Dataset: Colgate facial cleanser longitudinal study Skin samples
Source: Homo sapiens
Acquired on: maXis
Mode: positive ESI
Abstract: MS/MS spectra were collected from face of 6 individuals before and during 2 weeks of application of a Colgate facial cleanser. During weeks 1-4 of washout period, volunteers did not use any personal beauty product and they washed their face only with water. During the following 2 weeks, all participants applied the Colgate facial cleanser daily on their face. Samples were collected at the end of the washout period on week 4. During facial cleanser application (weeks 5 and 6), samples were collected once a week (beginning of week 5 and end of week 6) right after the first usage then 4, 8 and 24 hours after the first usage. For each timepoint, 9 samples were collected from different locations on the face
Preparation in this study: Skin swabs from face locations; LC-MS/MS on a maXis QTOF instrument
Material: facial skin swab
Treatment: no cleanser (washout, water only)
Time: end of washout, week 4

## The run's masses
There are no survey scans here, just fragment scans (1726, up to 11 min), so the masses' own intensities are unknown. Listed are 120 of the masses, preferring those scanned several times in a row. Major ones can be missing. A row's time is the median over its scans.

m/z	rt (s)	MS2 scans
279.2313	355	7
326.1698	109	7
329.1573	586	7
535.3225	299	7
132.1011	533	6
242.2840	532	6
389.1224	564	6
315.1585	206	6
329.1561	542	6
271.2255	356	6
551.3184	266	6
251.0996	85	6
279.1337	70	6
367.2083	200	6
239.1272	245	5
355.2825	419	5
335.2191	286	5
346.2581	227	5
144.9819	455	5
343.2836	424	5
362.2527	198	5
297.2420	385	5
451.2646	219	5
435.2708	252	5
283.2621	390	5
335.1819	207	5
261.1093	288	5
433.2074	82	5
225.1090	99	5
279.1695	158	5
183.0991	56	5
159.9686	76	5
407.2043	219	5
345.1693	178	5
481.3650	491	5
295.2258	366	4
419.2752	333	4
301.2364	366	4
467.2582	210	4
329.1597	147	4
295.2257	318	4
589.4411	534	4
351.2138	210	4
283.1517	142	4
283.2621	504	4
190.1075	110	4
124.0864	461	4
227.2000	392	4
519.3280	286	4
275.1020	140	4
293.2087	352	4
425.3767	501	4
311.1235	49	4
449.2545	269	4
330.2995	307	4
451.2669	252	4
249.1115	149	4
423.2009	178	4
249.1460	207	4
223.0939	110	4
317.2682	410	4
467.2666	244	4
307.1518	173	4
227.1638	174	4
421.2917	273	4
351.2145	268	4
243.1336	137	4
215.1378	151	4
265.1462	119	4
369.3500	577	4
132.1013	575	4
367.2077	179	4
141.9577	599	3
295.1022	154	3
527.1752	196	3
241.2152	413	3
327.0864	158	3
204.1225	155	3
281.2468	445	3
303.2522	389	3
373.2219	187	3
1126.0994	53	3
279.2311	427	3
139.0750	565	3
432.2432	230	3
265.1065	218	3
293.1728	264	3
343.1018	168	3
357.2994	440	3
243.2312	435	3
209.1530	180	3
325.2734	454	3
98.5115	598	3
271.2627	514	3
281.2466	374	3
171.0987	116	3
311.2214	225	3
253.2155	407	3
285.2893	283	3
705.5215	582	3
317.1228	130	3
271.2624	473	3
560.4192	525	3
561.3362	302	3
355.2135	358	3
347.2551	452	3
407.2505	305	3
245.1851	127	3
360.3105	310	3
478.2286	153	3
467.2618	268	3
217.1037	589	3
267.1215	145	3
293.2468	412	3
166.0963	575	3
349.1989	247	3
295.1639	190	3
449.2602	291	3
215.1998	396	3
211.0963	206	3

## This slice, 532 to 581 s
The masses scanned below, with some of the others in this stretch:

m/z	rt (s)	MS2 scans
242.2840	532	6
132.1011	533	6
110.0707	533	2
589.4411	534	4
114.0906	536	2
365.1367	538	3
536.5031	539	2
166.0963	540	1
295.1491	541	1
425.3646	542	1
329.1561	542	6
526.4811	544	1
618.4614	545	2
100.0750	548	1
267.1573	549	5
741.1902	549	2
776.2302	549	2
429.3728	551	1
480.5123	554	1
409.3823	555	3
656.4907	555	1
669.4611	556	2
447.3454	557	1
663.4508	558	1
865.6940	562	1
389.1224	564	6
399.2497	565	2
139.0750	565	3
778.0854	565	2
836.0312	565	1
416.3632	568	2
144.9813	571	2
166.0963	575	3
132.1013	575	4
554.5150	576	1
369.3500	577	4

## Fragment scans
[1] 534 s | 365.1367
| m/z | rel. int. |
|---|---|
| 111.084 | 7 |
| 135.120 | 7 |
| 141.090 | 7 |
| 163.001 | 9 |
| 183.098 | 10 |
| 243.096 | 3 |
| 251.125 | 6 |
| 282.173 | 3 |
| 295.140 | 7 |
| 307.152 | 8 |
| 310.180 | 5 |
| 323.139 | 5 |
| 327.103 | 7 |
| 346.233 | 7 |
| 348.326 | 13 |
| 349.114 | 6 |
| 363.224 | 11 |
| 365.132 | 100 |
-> Ion formula probably C20H22NaO5+. A better scan would help confirm this.

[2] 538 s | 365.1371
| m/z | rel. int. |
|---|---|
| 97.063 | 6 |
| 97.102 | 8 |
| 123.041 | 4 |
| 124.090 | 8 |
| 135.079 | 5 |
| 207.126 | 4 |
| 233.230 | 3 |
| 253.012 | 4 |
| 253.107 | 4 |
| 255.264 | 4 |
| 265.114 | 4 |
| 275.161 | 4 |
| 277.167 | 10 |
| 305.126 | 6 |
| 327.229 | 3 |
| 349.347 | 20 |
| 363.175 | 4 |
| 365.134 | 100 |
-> Ion formula probably C20H22NaO5+. A better scan would help confirm this.

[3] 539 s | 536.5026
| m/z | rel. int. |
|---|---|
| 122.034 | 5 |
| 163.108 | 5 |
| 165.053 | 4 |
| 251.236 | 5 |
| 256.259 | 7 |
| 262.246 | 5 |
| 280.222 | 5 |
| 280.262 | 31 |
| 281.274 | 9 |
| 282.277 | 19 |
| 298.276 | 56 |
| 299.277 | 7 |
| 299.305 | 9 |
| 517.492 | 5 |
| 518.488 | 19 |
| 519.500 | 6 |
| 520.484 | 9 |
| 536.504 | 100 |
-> Likely formula C34H65NO3 ([M+H]+, ion C34H66NO3+).
Annotated peaks: 536.504 C34H66NO3+ precursor | 298.276 C18H36NO2+ | 282.277 C18H36NO+ | 280.262 C18H34NO+ | 251.236 C17H31O+

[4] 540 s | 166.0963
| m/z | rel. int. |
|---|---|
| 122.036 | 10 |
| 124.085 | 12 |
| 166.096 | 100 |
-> Ion formula probably C8H12N3O+. A better scan would help confirm this.

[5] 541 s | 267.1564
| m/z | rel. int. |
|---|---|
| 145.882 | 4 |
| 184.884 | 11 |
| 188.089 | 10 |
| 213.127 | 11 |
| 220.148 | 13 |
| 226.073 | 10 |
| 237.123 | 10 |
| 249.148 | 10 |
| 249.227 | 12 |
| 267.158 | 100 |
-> Ion formula probably C15H23O4+. A better scan would help confirm this.

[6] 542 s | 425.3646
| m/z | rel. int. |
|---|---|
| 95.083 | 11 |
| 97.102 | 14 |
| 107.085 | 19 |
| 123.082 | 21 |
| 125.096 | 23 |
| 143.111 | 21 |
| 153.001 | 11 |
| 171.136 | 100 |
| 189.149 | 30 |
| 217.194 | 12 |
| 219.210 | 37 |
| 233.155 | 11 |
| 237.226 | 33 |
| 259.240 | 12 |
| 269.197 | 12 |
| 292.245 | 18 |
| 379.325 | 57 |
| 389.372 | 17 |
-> Ion formula probably C26H49O4+. A better scan would help confirm this. Some main peaks are unassigned, so the spectrum may be mixed.

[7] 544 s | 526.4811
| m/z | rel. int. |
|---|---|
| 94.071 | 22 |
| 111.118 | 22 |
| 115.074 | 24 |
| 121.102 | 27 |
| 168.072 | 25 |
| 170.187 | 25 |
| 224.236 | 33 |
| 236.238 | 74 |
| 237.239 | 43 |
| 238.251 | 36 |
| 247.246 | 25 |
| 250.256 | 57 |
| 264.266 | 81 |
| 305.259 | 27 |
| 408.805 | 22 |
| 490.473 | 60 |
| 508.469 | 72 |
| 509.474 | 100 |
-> Ion formula probably C32H64NO4+. Some main peaks are unassigned, so the spectrum may be mixed.

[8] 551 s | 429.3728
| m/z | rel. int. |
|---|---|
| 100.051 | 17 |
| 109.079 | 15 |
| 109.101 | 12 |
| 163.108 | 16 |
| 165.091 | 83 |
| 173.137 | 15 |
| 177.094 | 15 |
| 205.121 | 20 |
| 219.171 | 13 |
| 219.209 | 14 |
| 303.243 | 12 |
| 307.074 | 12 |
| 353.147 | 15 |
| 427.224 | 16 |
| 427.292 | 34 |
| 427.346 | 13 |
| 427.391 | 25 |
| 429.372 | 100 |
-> Ion formula probably C29H49O2+.

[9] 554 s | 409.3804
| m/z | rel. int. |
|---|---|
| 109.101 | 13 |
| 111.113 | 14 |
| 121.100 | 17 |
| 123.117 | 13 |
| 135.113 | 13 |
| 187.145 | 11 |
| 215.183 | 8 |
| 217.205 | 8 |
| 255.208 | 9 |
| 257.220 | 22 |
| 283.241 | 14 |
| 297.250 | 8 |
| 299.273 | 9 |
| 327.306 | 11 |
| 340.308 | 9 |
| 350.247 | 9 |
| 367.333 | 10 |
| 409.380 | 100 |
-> Ion formula probably C30H49+. A better scan would help confirm this.

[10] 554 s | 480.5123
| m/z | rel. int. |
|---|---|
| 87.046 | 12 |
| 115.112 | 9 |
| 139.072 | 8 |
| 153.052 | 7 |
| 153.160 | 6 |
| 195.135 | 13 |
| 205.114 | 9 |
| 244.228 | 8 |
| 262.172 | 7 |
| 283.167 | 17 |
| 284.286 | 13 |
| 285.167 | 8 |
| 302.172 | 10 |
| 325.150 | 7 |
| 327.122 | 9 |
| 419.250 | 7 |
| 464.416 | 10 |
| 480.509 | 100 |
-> Ion formula probably C32H66NO+. A better scan would help confirm this.

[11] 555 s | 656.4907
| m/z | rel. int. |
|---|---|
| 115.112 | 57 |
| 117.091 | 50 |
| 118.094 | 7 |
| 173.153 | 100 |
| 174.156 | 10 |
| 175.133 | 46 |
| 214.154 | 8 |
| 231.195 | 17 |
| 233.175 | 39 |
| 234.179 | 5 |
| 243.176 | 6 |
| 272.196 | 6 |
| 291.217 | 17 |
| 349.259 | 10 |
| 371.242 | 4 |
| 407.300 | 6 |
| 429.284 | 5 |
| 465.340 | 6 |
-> Likely formula C33H66O11 ([M+NH4]+, ion C33H70NO11+).
Annotated peaks: 465.340 C24H49O8+ | 407.300 C21H43O7+ | 349.259 C18H37O6+ | 291.217 C15H31O5+ | 243.176 C17H23O+ | 233.175 C12H25O4+ | 231.195 C13H27O3+ | 175.133 C9H19O3+ | 173.153 C10H21O2+ | 117.091 C6H13O2+ | 115.112 C7H15O+

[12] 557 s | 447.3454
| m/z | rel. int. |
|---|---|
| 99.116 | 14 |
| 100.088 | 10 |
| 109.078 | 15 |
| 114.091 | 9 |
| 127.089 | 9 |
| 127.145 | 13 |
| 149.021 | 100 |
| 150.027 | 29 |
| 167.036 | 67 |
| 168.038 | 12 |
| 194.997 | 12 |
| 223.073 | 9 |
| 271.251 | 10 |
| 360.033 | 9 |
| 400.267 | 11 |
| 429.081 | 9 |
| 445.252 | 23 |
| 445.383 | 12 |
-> Likely formula C28H46O4 ([M+H]+, ion C28H47O4+). Some main peaks are unassigned, so the spectrum may be mixed.

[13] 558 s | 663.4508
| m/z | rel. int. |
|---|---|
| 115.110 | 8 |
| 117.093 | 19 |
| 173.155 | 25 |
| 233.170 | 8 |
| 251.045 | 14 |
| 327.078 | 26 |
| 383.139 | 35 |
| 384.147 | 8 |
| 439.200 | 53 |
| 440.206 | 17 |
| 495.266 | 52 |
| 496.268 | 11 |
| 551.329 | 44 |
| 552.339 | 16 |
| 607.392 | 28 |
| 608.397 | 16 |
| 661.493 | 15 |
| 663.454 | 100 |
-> C42H63O4P, [M+H]+: Tris(2,4-di-tert-butylphenyl)phosphate or an isomer (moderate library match). CC(C)(C)c1ccc(OP(=O)(Oc2ccc(C(C)(C)C)cc2C(C)(C)C)Oc2ccc(C(C)(C)C)cc2C(C)(C)C)c(C(C)(C)C)c1. Class: Organic acids and derivatives / Organic phosphoric acids and derivatives.
Annotated peaks: 663.454 C42H64O4P+ precursor | 607.392 C38H56O4P+ | 551.329 C34H48O4P+ | 495.266 C30H40O4P+ | 439.200 C26H32O4P+ | 383.139 C22H24O4P+

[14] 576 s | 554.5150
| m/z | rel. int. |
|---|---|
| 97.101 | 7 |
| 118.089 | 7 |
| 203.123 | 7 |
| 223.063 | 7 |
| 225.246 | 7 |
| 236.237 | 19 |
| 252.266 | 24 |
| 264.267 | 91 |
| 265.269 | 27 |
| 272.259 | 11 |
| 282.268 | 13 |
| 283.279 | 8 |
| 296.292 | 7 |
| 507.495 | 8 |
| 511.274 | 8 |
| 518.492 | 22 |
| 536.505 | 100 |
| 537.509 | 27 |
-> Likely formula C34H67NO4 ([M+H]+, ion C34H68NO4+). Likely class: Organooxygen compounds.
Annotated peaks: 536.505 C34H66NO3+ | 518.492 C34H64NO2+ | 296.292 C19H38NO+ | 272.259 C16H34NO2+ | 264.267 C18H34N+ | 236.237 C16H30N+ | 97.101 C7H13+

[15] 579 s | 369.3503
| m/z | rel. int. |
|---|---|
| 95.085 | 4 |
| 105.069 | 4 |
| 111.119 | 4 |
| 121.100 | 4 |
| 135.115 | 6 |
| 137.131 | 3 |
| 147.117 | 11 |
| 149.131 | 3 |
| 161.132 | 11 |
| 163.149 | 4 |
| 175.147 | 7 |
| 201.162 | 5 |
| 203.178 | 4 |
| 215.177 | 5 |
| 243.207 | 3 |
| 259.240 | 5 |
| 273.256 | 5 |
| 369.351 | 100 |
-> Ion formula C27H45+; adduct and structure open. Likely class: Steroids and steroid derivatives.
Annotated peaks: 369.351 C27H45+ precursor | 273.256 C20H33+ | 259.240 C19H31+ | 203.178 C15H23+ | 201.162 C15H21+ | 175.147 C13H19+ | 161.132 C12H17+ | 147.117 C11H15+ | 137.131 C10H17+ | 121.100 C9H13+ | 105.069 C8H9+ | 95.085 C7H11+

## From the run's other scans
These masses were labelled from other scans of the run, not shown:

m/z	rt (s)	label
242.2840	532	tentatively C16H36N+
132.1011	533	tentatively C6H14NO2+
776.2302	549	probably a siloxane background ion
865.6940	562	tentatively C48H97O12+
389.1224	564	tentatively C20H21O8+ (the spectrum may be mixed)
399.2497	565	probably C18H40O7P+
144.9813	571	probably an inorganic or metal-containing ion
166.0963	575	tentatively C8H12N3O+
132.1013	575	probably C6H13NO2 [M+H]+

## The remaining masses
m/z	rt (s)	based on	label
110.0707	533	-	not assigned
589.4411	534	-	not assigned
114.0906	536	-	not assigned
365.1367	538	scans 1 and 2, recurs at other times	tentatively C20H22NaO5+ (perhaps background, or a peak's tail)
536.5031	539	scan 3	probably C34H65NO3 [M+H]+
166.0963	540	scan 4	tentatively C8H12N3O+
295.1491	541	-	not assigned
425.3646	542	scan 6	tentatively C26H49O4+ (the spectrum may be mixed)
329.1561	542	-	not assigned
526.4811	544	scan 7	tentatively C32H64NO4+ (the spectrum may be mixed)
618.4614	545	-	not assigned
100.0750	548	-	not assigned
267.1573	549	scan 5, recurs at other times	tentatively C15H23O4+ (perhaps background, or a peak's tail)
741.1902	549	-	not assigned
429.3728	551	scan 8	tentatively C29H49O2+
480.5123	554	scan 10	tentatively C32H66NO+
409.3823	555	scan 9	tentatively C30H49+
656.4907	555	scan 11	probably C33H66O11 [M+NH4]+
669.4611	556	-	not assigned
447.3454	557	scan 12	probably C28H46O4 [M+H]+ (the spectrum may be mixed)
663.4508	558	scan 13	tentatively Tris(2,4-di-tert-butylphenyl)phosphate or an isomer, C42H63O4P [M+H]+, usually a lab contaminant
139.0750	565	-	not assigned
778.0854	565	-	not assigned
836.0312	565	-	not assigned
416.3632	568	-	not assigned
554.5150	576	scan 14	probably C34H67NO4 [M+H]+
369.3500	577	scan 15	C27H45+